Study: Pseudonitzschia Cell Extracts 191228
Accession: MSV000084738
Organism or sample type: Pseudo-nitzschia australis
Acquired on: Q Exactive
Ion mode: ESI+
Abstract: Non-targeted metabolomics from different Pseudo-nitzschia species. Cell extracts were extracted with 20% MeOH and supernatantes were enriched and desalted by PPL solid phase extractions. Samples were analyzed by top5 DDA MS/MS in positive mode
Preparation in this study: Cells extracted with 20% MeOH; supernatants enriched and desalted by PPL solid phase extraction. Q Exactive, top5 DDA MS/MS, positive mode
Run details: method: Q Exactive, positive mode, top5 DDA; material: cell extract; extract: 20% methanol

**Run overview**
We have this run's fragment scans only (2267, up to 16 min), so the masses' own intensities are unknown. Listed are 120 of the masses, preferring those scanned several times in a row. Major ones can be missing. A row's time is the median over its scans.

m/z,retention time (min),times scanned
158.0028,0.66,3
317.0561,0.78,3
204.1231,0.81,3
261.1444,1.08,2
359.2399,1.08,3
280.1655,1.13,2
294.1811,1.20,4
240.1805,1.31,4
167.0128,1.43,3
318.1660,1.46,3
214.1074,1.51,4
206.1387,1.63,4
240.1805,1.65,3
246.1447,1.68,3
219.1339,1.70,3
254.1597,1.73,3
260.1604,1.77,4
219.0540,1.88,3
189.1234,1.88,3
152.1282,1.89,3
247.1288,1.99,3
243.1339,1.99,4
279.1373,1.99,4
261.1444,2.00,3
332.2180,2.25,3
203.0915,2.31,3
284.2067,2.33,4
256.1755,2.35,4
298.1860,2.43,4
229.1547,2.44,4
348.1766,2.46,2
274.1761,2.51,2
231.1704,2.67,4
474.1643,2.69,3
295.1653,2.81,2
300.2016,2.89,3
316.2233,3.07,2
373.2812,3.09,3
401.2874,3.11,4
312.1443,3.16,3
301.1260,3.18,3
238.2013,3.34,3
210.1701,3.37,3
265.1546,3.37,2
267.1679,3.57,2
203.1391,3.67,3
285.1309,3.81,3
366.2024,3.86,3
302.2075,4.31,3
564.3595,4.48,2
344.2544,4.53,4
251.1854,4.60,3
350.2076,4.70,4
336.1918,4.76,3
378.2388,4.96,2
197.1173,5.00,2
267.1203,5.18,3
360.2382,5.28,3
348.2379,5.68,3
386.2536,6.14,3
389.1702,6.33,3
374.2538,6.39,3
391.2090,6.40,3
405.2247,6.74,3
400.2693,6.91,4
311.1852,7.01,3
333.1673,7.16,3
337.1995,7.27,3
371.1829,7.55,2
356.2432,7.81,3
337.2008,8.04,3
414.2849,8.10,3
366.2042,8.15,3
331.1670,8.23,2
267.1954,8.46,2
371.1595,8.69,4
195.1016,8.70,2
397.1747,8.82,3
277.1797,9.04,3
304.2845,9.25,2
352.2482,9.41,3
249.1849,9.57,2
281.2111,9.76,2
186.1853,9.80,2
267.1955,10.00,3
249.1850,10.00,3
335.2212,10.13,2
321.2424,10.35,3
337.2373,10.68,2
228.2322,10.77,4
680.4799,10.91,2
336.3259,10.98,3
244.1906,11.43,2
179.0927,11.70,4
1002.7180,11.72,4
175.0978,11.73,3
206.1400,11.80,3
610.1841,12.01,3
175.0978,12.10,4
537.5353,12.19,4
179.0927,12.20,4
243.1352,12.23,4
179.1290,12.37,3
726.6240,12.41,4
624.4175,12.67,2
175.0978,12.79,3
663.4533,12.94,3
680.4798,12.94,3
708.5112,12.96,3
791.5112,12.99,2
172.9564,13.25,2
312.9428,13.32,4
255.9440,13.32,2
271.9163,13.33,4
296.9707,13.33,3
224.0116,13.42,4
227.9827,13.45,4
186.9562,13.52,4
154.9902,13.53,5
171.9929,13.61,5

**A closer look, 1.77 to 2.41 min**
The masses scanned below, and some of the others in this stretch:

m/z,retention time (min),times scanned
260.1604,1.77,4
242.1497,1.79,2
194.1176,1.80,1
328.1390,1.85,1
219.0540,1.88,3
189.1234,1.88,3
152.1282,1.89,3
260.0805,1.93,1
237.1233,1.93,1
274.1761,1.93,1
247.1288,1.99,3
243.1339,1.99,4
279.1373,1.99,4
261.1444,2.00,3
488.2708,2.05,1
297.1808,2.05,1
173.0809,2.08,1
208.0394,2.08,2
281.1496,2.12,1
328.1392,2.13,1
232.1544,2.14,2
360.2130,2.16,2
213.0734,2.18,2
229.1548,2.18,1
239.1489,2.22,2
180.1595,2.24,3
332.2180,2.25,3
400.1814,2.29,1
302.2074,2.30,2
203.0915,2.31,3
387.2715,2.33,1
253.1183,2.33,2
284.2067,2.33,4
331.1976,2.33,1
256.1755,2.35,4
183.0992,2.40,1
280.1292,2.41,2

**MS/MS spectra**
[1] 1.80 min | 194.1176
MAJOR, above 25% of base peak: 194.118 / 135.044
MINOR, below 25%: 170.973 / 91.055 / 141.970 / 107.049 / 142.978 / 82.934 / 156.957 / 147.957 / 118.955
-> The ion is C11H16NO2+. This scan alone may not settle the call. (p = 0.98).
Peak assignments: 194.118 = C11H16NO2+ precursor; 135.044 = C8H7O2+ (C3H9N lost); 107.049 = C7H7O+ (C4H9NO lost); 91.055 = C7H7+

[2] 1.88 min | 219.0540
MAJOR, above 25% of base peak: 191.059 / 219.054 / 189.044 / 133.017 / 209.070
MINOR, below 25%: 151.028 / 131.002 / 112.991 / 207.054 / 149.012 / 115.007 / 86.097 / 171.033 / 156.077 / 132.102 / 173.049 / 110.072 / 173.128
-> Reads as calcium adduct ion (CaC7H15O5+). This scan alone may not settle the call. (p = 0.95)

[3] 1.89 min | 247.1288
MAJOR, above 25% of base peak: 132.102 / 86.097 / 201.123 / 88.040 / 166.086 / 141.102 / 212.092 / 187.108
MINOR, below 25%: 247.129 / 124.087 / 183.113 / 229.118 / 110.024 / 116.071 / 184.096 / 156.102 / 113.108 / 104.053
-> Likely formula C10H18N2O5 ([M+H]+, ion C10H19N2O5+). (p = 0.98). Class: Carboxylic acids and derivatives.
Peak assignments: 247.129 = C10H19N2O5+ precursor; 229.118 = C10H17N2O4+ (H2O lost); 212.092 = C10H14NO4+ (H2O + NH3 lost); 201.123 = C9H17N2O3+ (CH2O2 lost); 187.108 = C8H15N2O3+ (C2H4O2 lost); 183.113 = C9H15N2O2+ (CH2O2 + H2O lost); 166.086 = C9H12NO2+; 156.102 = C8H14NO2+ (C2H5NO3 lost); 141.102 = C7H13N2O+; 132.102 = C6H14NO2+; 116.071 = C5H10NO2+; 113.108 = C6H13N2+; 110.024 = C5H4NO2+; 88.040 = C3H6NO2+; 86.097 = C5H12N+

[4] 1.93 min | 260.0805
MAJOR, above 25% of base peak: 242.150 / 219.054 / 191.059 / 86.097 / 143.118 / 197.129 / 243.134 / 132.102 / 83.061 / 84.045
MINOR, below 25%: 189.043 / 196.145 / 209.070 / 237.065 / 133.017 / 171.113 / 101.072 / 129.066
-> Small ions: 171.113 C8H15N2O2+, 143.118 C7H15N2O+, 132.102 C6H14NO2+, 129.066 C5H9N2O2+, 101.072 C4H9N2O+, 86.097 C5H12N+, 84.045 C4H6NO+, 83.061 C4H7N2+. Commonly read as 86.097 (leucine or isoleucine immonium), 84.045 (glutamate or glutamine fragment), though other structures fit.

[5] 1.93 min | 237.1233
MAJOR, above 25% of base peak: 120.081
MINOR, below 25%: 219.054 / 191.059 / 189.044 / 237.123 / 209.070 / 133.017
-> Likely formula C12H16N2O3 ([M+H]+, ion C12H17N2O3+). (p = 0.89). Class: Carboxylic acids and derivatives.
Peak assignments: 237.123 = C12H17N2O3+ precursor; 120.081 = C8H10N+

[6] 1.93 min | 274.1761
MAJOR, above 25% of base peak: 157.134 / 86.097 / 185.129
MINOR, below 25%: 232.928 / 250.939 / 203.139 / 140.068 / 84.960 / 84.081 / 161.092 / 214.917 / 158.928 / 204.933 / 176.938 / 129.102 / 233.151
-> Likely formula C12H23N3O4 ([M+H]+, ion C12H24N3O4+). (p = 1.00). Class: Polypeptides.
Ranked candidates for C12H23N3O4 [M+H]+: Leu-Ala-Ala, CC(C)CC(N)C(=O)NC(C)C(=O)NC(C)C(=O)O: 0.27; Ile-Ala-Ala, CCC(C)C(N)C(=O)NC(C)C(=O)NC(C)C(=O)O: 0.11; Ala-Ile-Ala, CCC(C)C(NC(=O)C(C)N)C(=O)NC(C)C(=O)O: 0.06; Ala-Leu-Ala, CC(C)CC(NC(=O)C(C)N)C(=O)NC(C)C(=O)O: 0.04; other: 0.52
Peak assignments: 203.139 = C9H19N2O3+ (C3H5NO lost); 185.129 = C9H17N2O2+ (C3H7NO2 lost); 161.092 = C6H13N2O3+; 157.134 = C8H17N2O+; 86.097 = C5H12N+; 84.081 = C5H10N+

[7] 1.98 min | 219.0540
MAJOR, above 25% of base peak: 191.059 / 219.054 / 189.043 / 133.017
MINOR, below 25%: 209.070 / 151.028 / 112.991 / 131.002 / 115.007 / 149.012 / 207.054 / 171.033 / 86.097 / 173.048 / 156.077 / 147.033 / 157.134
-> Reads as calcium adduct ion (CaC7H15O5+). This scan alone may not settle the call. (p = 0.95)

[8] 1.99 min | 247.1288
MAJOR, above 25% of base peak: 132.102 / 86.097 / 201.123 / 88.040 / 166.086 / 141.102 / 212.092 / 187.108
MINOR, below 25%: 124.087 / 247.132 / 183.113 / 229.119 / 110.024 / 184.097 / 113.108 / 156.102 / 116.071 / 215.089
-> Likely formula C10H18N2O5 ([M+H]+, ion C10H19N2O5+). (p = 0.98). Class: Carboxylic acids and derivatives.
Peak assignments: 247.132 = C10H19N2O5+ precursor; 229.119 = C10H17N2O4+ (H2O lost); 212.092 = C10H14NO4+ (H2O + NH3 lost); 201.123 = C9H17N2O3+ (CH2O2 lost); 187.108 = C8H15N2O3+ (C2H4O2 lost); 184.097 = C9H14NO3+ (CH5NO2 lost); 183.113 = C9H15N2O2+ (CH2O2 + H2O lost); 166.086 = C9H12NO2+; 156.102 = C8H14NO2+ (C2H5NO3 lost); 141.102 = C7H13N2O+; 132.102 = C6H14NO2+; 116.071 = C5H10NO2+; 113.108 = C6H13N2+; 110.024 = C5H4NO2+; 88.040 = C3H6NO2+; 86.097 = C5H12N+

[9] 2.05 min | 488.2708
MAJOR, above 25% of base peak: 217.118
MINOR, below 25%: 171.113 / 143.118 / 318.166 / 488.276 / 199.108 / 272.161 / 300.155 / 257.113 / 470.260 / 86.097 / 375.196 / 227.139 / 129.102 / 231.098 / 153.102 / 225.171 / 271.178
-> Likely formula C21H37N5O8 ([M+H]+, ion C21H38N5O8+). (p = 0.80).
Ranked candidates for C21H37N5O8 [M+H]+: CC(=O)NCCCCC(N)C(=O)NC(C(=O)N1CCCC1C(=O)NC(C(=O)O)C(C)O)C(C)O (in silico): 0.08; CNCCCCC(N)C(=O)NC(CCC(=O)O)C(=O)N1CCCC1C(=O)NC(C(=O)O)C(C)O (in silico): 0.05; other: 0.87
Peak assignments: 488.276 = C21H38N5O8+ precursor; 318.166 = C13H24N3O6+; 272.161 = C12H22N3O4+; 257.113 = C11H17N2O5+; 217.118 = C9H17N2O4+; 199.108 = C9H15N2O3+; 171.113 = C8H15N2O2+; 143.118 = C7H15N2O+

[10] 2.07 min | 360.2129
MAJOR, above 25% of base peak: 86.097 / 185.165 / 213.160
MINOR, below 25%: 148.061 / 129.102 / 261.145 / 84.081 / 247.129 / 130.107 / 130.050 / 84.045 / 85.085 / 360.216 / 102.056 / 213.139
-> Likely formula C16H29N3O6 ([M+H]+, ion C16H30N3O6+). (p = 1.00). Class: Polypeptides.
Ranked candidates for C16H29N3O6 [M+H]+: Leu-Val-Glu, CC(C)CC(N)C(=O)NC(C(=O)NC(CCC(=O)O)C(=O)O)C(C)C: 0.18; Ile-Val-Glu, CCC(C)C(N)C(=O)NC(C(=O)NC(CCC(=O)O)C(=O)O)C(C)C: 0.09; Val-Leu-Glu, CC(C)CC(NC(=O)C(N)C(C)C)C(=O)NC(CCC(=O)O)C(=O)O: 0.04; other: 0.69
Peak assignments: 360.216 = C16H30N3O6+ precursor; 261.145 = C11H21N2O5+ (C5H9NO lost); 247.129 = C10H19N2O5+; 213.160 = C11H21N2O2+; 185.165 = C10H21N2O+; 148.061 = C5H10NO4+; 130.050 = C5H8NO3+; 129.102 = C6H13N2O+; 86.097 = C5H12N+; 84.081 = C5H10N+; 84.045 = C4H6NO+

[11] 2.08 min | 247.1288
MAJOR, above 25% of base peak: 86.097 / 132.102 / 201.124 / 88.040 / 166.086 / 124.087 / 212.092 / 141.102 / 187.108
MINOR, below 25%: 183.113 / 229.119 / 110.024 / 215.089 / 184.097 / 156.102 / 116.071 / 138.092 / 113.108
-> Likely formula C10H18N2O5 ([M+H]+, ion C10H19N2O5+). (p = 0.98). Class: Carboxylic acids and derivatives.
Peak assignments: 229.119 = C10H17N2O4+ (H2O lost); 212.092 = C10H14NO4+ (H2O + NH3 lost); 201.124 = C9H17N2O3+ (CH2O2 lost); 187.108 = C8H15N2O3+ (C2H4O2 lost); 184.097 = C9H14NO3+ (CH5NO2 lost); 183.113 = C9H15N2O2+ (CH2O2 + H2O lost); 166.086 = C9H12NO2+; 156.102 = C8H14NO2+ (C2H5NO3 lost); 141.102 = C7H13N2O+; 138.092 = C8H12NO+; 132.102 = C6H14NO2+; 116.071 = C5H10NO2+; 113.108 = C6H13N2+; 110.024 = C5H4NO2+; 88.040 = C3H6NO2+; 86.097 = C5H12N+

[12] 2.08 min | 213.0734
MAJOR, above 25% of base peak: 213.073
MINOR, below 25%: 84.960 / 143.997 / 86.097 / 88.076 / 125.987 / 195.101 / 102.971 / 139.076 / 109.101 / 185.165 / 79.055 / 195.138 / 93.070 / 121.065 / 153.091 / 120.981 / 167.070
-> Unknown.

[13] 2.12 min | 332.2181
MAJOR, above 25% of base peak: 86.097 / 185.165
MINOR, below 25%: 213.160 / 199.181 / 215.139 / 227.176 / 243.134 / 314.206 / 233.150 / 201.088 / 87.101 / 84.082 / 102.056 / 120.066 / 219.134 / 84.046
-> Tentatively Leu-Val-Thr, CC(C)CC(N)C(=O)NC(C(=O)NC(C(=O)O)C(C)O)C(C)C or a related isomer (C15H29N3O5, [M+H]+). (p = 0.51). Class: Polypeptides.
Ranked candidates for C15H29N3O5 [M+H]+: Leu-Val-Thr, CC(C)CC(N)C(=O)NC(C(=O)NC(C(=O)O)C(C)O)C(C)C: 0.09; Val-Leu-Thr, CC(C)CC(NC(=O)C(N)C(C)C)C(=O)NC(C(=O)O)C(C)O: 0.05; Ile-Val-Thr, CCC(C)C(N)C(=O)NC(C(=O)NC(C(=O)O)C(C)O)C(C)C: 0.04; other: 0.82
Peak assignments: 243.134 = C11H19N2O4+ (C4H11NO lost); 227.176 = C12H23N2O2+; 215.139 = C10H19N2O3+; 213.160 = C11H21N2O2+; 199.181 = C11H23N2O+; 185.165 = C10H21N2O+; 86.097 = C5H12N+

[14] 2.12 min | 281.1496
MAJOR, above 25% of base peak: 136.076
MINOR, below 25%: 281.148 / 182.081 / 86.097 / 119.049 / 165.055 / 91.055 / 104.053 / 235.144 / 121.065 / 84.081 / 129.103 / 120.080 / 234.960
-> Likely formula C14H20N2O4 ([M+H]+, ion C14H21N2O4+). (p = 0.97). Class: Carboxylic acids and derivatives.
Ranked candidates for C14H20N2O4 [M+H]+: Val-Tyr, CC(C)C(N)C(=O)NC(Cc1ccc(O)cc1)C(=O)O: 0.13; 2-(5-aminopentanoylamino)-3-(4-hydroxyphenyl)propanoic acid, NCCCCC(=O)NC(Cc1ccc(O)cc1)C(=O)O: 0.09; Tyrosyl-Valine, CC(C)C(NC(=O)C(N)Cc1ccc(O)cc1)C(=O)O: 0.06; other: 0.72
Peak assignments: 281.148 = C14H21N2O4+ precursor; 182.081 = C9H12NO3+ (C5H9NO lost); 165.055 = C9H9O3+; 136.076 = C8H10NO+; 119.049 = C8H7O+; 91.055 = C7H7+; 86.097 = C5H12N+

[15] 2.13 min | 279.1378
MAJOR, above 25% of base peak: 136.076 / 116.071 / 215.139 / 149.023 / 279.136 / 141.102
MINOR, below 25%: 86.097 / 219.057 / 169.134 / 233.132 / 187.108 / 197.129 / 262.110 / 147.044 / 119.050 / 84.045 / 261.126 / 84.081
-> Tentative composition C11H23N2O4S+. (p = 0.63).
Peak assignments: 279.136 = C11H23N2O4S+ precursor; 233.132 = C10H21N2O2S+ (CH2O2 lost); 215.139 = C10H19N2O3+ (CH4OS lost); 197.129 = C10H17N2O2+; 187.108 = C8H15N2O3+ (C3H8OS lost); 169.134 = C9H17N2O+; 149.023 = C8H5O3+; 147.044 = C9H7O2+; 141.102 = C7H13N2O+; 136.076 = C8H10NO+; 119.050 = C8H7O+; 116.071 = C5H10NO2+; 86.097 = C5H12N+; 84.081 = C5H10N+; 84.045 = C4H6NO+

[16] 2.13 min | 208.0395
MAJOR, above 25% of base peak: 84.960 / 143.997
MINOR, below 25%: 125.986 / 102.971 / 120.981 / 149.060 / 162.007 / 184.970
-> Reads as calcium adduct ion (CaC7H10N3O2+). (p = 0.80)

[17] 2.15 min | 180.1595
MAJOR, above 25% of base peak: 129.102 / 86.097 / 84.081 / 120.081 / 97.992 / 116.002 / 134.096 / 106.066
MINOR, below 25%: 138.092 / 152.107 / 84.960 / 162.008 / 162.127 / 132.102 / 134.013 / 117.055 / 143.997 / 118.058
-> Unknown.

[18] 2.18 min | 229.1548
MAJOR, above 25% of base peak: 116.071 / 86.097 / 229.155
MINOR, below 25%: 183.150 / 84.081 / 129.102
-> Tentatively H-Ile-Pro-OH, CCC(C)C(N)C(=O)N1CCCC1C(=O)O or a related isomer (C11H20N2O3, [M+H]+). (p = 0.51). Class: Carboxylic acids and derivatives.
Ranked candidates for C11H20N2O3 [M+H]+: H-Ile-Pro-OH, CCC(C)C(N)C(=O)N1CCCC1C(=O)O: 0.18; Leucylproline, CC(C)CC(N)C(=O)N1CCCC1C(=O)O: 0.14; other: 0.68
Peak assignments: 229.155 = C11H21N2O3+ precursor; 116.071 = C5H10NO2+; 86.097 = C5H12N+

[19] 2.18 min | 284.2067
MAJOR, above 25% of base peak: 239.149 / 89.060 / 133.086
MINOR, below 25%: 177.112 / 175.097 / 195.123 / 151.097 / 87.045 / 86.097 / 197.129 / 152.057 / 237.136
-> [M+NH4]+ of C12H26O6; best candidate, uncertain: 3,6,9,12,15-Pentaoxaheptadecan-1-ol, CCOCCOCCOCCOCCOCCO. (p = 0.54). Class: Organooxygen compounds.
Ranked candidates for C12H26O6 [M+NH4]+: 3,6,9,12,15-Pentaoxaheptadecan-1-ol, CCOCCOCCOCCOCCOCCO: 0.54; other: 0.46
Peak assignments: 239.149 = C10H23O6+ (C2H7N lost); 195.123 = C8H19O5+ (C4H11NO lost); 151.097 = C6H15O4+; 133.086 = C6H13O3+; 89.060 = C4H9O2+; 87.045 = C4H7O2+

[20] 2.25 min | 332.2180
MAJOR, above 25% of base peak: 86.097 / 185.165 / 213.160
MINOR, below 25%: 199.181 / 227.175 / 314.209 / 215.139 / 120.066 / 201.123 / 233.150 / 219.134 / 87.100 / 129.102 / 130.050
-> Tentatively Leu-Val-Thr, CC(C)CC(N)C(=O)NC(C(=O)NC(C(=O)O)C(C)O)C(C)C or a related isomer (C15H29N3O5, [M+H]+). (p = 0.50). Class: Polypeptides.
Ranked candidates for C15H29N3O5 [M+H]+: Leu-Val-Thr, CC(C)CC(N)C(=O)NC(C(=O)NC(C(=O)O)C(C)O)C(C)C: 0.09; Val-Leu-Thr, CC(C)CC(NC(=O)C(N)C(C)C)C(=O)NC(C(=O)O)C(C)O: 0.05; Ile-Val-Thr, CCC(C)C(N)C(=O)NC(C(=O)NC(C(=O)O)C(C)O)C(C)C: 0.04; other: 0.82
Peak assignments: 314.209 = C15H28N3O4+ (H2O lost); 227.175 = C12H23N2O2+; 215.139 = C10H19N2O3+; 213.160 = C11H21N2O2+; 201.123 = C9H17N2O3+; 199.181 = C11H23N2O+; 185.165 = C10H21N2O+; 120.066 = C4H10NO3+; 86.097 = C5H12N+

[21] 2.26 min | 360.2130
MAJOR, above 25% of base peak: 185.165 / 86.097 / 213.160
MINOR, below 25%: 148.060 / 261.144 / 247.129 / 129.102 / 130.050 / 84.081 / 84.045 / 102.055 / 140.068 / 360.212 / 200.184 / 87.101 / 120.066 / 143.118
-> Likely formula C16H29N3O6 ([M+H]+, ion C16H30N3O6+). (p = 1.00). Class: Polypeptides.
Ranked candidates for C16H29N3O6 [M+H]+: Leu-Val-Glu, CC(C)CC(N)C(=O)NC(C(=O)NC(CCC(=O)O)C(=O)O)C(C)C: 0.18; Ile-Val-Glu, CCC(C)C(N)C(=O)NC(C(=O)NC(CCC(=O)O)C(=O)O)C(C)C: 0.09; Val-Leu-Glu, CC(C)CC(NC(=O)C(N)C(C)C)C(=O)NC(CCC(=O)O)C(=O)O: 0.04; other: 0.69
Peak assignments: 360.212 = C16H30N3O6+ precursor; 261.144 = C11H21N2O5+ (C5H9NO lost); 247.129 = C10H19N2O5+; 213.160 = C11H21N2O2+; 185.165 = C10H21N2O+; 148.060 = C5H10NO4+; 130.050 = C5H8NO3+; 129.102 = C6H13N2O+; 102.055 = C4H8NO2+; 86.097 = C5H12N+; 84.081 = C5H10N+; 84.045 = C4H6NO+

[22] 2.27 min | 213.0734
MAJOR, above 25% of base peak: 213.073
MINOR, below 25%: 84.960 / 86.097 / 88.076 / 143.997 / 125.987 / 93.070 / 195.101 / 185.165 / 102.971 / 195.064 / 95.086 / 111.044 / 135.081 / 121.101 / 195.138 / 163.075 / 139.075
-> Not annotated.

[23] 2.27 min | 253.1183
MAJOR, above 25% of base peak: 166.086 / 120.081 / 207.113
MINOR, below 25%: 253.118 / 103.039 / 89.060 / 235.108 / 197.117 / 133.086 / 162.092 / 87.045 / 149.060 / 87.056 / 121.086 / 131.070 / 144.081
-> [M+H]+ of C12H16N2O4; probably Ser-phe, NC(CO)C(=O)NC(Cc1ccccc1)C(=O)O or a near isomer. (p = 0.90). Class: Carboxylic acids and derivatives.
Peak assignments: 253.118 = C12H17N2O4+ precursor; 235.108 = C12H15N2O3+ (H2O lost); 207.113 = C11H15N2O2+ (CH2O2 lost); 197.117 = C11H17O3+ (CN2O lost); 166.086 = C9H12NO2+ (C3H5NO2 lost); 162.092 = C10H12NO+ (C2H5NO3 lost); 133.086 = C6H13O3+; 120.081 = C8H10N+; 103.039 = C4H7O3+; 89.060 = C4H9O2+; 87.045 = C4H7O2+

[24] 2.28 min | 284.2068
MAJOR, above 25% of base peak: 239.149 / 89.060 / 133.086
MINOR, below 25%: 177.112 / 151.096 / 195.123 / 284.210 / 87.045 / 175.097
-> [M+NH4]+ of C12H26O6; best candidate, uncertain: 3,6,9,12,15-Pentaoxaheptadecan-1-ol, CCOCCOCCOCCOCCOCCO. (p = 0.55). Class: Organooxygen compounds.
Ranked candidates for C12H26O6 [M+NH4]+: 3,6,9,12,15-Pentaoxaheptadecan-1-ol, CCOCCOCCOCCOCCOCCO: 0.55; other: 0.45
Peak assignments: 284.210 = C12H30NO6+ precursor; 239.149 = C10H23O6+ (C2H7N lost); 195.123 = C8H19O5+ (C4H11NO lost); 151.096 = C6H15O4+; 133.086 = C6H13O3+; 89.060 = C4H9O2+

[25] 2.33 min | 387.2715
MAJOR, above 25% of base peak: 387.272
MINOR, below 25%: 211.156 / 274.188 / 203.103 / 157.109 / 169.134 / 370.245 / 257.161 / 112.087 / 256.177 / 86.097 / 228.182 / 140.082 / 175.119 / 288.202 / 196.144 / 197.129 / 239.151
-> Tentatively isoleucylvalylarginine, CCC(C)C(N)C(=O)NC(C(=O)NC(CCCN=C(N)N)C(=O)O)C(C)C or a related isomer (C17H34N6O4, [M+H]+). (p = 0.50). Class: Polypeptides.
Peak assignments: 387.272 = C17H35N6O4+ precursor; 370.245 = C17H32N5O4+ (NH3 lost); 274.188 = C11H24N5O3+; 257.161 = C11H21N4O3+; 256.177 = C11H22N5O2+; 239.151 = C11H19N4O2+; 228.182 = C10H22N5O+; 211.156 = C10H19N4O+; 203.103 = C8H15N2O4+; 197.129 = C10H17N2O2+; 196.144 = C10H18N3O+; 175.119 = C6H15N4O2+; 169.134 = C9H17N2O+; 157.109 = C6H13N4O+; 140.082 = C6H10N3O+; 112.087 = C5H10N3+; 86.097 = C5H12N+

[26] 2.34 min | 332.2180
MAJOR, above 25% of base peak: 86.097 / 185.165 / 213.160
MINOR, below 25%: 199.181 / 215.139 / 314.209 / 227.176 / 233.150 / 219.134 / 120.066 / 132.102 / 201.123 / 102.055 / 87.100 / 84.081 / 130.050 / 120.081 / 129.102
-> Tentatively Leu-Val-Thr, CC(C)CC(N)C(=O)NC(C(=O)NC(C(=O)O)C(C)O)C(C)C or a related isomer (C15H29N3O5, [M+H]+). (p = 0.50). Class: Polypeptides.
Ranked candidates for C15H29N3O5 [M+H]+: Leu-Val-Thr, CC(C)CC(N)C(=O)NC(C(=O)NC(C(=O)O)C(C)O)C(C)C: 0.09; Val-Leu-Thr, CC(C)CC(NC(=O)C(N)C(C)C)C(=O)NC(C(=O)O)C(C)O: 0.05; Ile-Val-Thr, CCC(C)C(N)C(=O)NC(C(=O)NC(C(=O)O)C(C)O)C(C)C: 0.04; other: 0.82
Peak assignments: 233.150 = C10H21N2O4+ (C5H9NO lost); 227.176 = C12H23N2O2+; 215.139 = C10H19N2O3+; 213.160 = C11H21N2O2+; 199.181 = C11H23N2O+; 185.165 = C10H21N2O+; 86.097 = C5H12N+

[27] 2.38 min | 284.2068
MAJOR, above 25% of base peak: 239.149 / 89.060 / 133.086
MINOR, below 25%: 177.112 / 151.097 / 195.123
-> [M+NH4]+ of C12H26O6; best candidate, uncertain: 3,6,9,12,15-Pentaoxaheptadecan-1-ol, CCOCCOCCOCCOCCOCCO. (p = 0.55). Class: Organooxygen compounds.
Ranked candidates for C12H26O6 [M+NH4]+: 3,6,9,12,15-Pentaoxaheptadecan-1-ol, CCOCCOCCOCCOCCOCCO: 0.55; other: 0.45
Peak assignments: 239.149 = C10H23O6+ (C2H7N lost); 151.097 = C6H15O4+; 133.086 = C6H13O3+; 89.060 = C4H9O2+

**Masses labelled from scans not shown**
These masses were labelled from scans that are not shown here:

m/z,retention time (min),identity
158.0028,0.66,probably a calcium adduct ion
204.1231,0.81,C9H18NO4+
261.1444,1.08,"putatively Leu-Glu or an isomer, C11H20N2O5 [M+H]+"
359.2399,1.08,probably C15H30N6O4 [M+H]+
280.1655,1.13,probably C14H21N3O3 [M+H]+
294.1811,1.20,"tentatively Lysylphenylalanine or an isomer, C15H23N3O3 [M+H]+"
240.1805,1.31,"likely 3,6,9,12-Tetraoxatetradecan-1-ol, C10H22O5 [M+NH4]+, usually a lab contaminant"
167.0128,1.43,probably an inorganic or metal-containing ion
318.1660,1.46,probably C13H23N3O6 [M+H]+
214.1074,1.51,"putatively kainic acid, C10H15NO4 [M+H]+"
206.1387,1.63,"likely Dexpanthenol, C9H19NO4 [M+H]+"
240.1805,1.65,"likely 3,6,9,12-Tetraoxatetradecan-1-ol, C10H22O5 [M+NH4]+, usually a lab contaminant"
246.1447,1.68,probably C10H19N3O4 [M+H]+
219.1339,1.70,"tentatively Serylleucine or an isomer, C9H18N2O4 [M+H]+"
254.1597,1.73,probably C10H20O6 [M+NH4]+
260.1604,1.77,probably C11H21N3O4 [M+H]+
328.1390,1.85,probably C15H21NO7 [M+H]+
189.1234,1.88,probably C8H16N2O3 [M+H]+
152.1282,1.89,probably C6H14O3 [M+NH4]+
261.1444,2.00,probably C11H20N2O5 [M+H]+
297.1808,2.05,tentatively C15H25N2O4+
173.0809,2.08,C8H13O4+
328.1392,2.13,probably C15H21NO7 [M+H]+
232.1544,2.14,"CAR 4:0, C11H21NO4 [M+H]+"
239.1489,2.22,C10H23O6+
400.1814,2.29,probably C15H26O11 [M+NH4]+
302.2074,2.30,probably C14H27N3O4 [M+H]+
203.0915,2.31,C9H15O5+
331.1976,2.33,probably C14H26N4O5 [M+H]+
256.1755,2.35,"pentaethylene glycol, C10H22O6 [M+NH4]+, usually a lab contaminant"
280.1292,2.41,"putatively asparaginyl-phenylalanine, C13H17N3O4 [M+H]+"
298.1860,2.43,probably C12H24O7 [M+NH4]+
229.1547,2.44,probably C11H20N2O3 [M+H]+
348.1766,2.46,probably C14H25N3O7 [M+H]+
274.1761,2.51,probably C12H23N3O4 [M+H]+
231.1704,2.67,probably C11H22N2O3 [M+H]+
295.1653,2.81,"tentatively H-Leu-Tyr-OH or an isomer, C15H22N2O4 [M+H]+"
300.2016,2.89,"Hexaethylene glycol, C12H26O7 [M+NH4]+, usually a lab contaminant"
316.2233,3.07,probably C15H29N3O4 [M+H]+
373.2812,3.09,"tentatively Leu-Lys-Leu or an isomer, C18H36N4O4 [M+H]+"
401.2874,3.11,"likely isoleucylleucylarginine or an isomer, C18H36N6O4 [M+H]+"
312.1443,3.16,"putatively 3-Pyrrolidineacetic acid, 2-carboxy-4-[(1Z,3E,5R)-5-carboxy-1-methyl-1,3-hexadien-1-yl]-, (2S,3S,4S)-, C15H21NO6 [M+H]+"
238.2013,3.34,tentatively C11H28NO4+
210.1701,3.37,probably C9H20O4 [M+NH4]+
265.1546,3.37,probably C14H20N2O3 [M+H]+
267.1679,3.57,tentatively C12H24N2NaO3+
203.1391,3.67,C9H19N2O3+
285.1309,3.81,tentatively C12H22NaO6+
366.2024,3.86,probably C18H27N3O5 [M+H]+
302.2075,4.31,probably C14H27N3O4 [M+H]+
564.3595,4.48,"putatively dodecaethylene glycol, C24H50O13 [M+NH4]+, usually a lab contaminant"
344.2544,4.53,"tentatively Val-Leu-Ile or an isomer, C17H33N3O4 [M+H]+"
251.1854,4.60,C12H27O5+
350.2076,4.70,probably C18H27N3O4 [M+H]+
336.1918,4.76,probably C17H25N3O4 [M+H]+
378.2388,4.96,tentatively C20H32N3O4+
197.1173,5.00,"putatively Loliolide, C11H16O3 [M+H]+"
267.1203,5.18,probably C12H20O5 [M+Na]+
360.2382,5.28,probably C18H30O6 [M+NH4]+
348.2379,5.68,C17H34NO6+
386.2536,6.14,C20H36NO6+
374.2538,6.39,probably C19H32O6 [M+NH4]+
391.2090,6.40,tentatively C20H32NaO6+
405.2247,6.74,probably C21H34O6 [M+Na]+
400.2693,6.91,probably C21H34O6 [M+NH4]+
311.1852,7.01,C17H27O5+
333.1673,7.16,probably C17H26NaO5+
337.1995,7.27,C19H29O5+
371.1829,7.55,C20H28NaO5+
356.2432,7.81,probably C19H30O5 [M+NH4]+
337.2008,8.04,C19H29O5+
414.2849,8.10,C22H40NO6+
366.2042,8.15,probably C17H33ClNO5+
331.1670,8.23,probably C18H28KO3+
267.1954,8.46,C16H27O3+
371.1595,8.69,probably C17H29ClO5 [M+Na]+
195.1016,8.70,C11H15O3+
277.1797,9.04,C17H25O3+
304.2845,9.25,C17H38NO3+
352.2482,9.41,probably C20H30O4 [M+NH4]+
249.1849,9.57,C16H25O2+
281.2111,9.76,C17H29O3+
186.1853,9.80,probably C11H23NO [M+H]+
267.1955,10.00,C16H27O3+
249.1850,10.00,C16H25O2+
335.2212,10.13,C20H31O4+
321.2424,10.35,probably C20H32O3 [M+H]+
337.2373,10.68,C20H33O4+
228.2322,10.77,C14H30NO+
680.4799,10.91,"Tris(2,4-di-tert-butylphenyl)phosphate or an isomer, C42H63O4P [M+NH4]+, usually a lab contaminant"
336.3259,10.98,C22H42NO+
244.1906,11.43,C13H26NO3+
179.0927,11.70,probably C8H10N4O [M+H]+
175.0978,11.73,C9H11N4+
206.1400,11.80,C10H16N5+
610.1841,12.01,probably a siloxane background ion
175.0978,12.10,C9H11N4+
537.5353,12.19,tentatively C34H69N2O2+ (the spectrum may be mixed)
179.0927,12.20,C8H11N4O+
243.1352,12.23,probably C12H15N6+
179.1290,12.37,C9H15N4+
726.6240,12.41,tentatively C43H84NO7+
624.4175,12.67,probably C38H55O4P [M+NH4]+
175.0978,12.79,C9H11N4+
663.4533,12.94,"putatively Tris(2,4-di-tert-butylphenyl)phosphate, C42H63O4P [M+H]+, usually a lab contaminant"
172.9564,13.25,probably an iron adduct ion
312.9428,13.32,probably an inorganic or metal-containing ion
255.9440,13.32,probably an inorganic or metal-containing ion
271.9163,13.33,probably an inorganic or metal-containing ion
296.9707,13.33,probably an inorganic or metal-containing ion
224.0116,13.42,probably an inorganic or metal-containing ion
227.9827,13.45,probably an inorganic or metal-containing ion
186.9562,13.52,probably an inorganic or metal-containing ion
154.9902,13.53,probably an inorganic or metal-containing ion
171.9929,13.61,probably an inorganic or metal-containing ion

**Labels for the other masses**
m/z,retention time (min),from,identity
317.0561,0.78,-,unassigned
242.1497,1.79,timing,probably [M+H-H2O]+ of the molecule that gives 260.1604 (C11H21N3O4)
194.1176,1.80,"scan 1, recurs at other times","probably C11H16NO2+ (perhaps background, or a peak's tail)"
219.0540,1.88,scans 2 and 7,probably a calcium adduct ion
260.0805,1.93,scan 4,unassigned
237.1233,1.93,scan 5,probably C12H16N2O3 [M+H]+
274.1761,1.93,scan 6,probably C12H23N3O4 [M+H]+
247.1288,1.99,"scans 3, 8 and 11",probably C10H18N2O5 [M+H]+
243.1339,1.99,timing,probably [M+H-H2O]+ of the molecule that gives 261.1444 (C11H20N2O5)
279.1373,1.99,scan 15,tentatively C11H23N2O4S+
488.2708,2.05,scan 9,probably C21H37N5O8 [M+H]+
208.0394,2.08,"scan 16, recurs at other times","probably a calcium adduct ion (perhaps background, or a peak's tail)"
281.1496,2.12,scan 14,probably C14H20N2O4 [M+H]+
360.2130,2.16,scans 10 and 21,probably C16H29N3O6 [M+H]+
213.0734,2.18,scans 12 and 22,unassigned
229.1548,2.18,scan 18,"tentatively H-Ile-Pro-OH or an isomer, C11H20N2O3 [M+H]+"
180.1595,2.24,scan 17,unassigned
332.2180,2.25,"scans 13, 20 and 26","tentatively Leu-Val-Thr or an isomer, C15H29N3O5 [M+H]+"
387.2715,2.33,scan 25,"tentatively isoleucylvalylarginine or an isomer, C17H34N6O4 [M+H]+"
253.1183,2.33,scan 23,"likely Ser-phe or an isomer, C12H16N2O4 [M+H]+"
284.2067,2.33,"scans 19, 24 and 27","tentatively 3,6,9,12,15-Pentaoxaheptadecan-1-ol, C12H26O6 [M+NH4]+, usually a lab contaminant"
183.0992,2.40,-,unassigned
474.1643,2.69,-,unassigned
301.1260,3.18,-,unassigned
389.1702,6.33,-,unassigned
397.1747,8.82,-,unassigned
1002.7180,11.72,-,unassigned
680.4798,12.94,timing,"probably [M+NH4]+ of the molecule that gives 663.4533 (putatively Tris(2,4-di-tert-butylphenyl)phosphate), usually a lab contaminant"
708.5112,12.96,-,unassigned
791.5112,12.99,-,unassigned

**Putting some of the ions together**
- At 1.77 min, 2 masses probably come from one molecule, C11H21N3O4: 260.1604 [M+H]+ and 242.1497 [M+H-H2O]+.
- At 2.00 min, 2 masses probably come from one molecule, C11H20N2O5: 261.1444 [M+H]+ and 243.1339 [M+H-H2O]+.
- At 12.94 min, 2 masses probably come from one molecule, putatively Tris(2,4-di-tert-butylphenyl)phosphate (C42H63O4P), usually a lab contaminant: 663.4533 [M+H]+ and 680.4798 [M+NH4]+.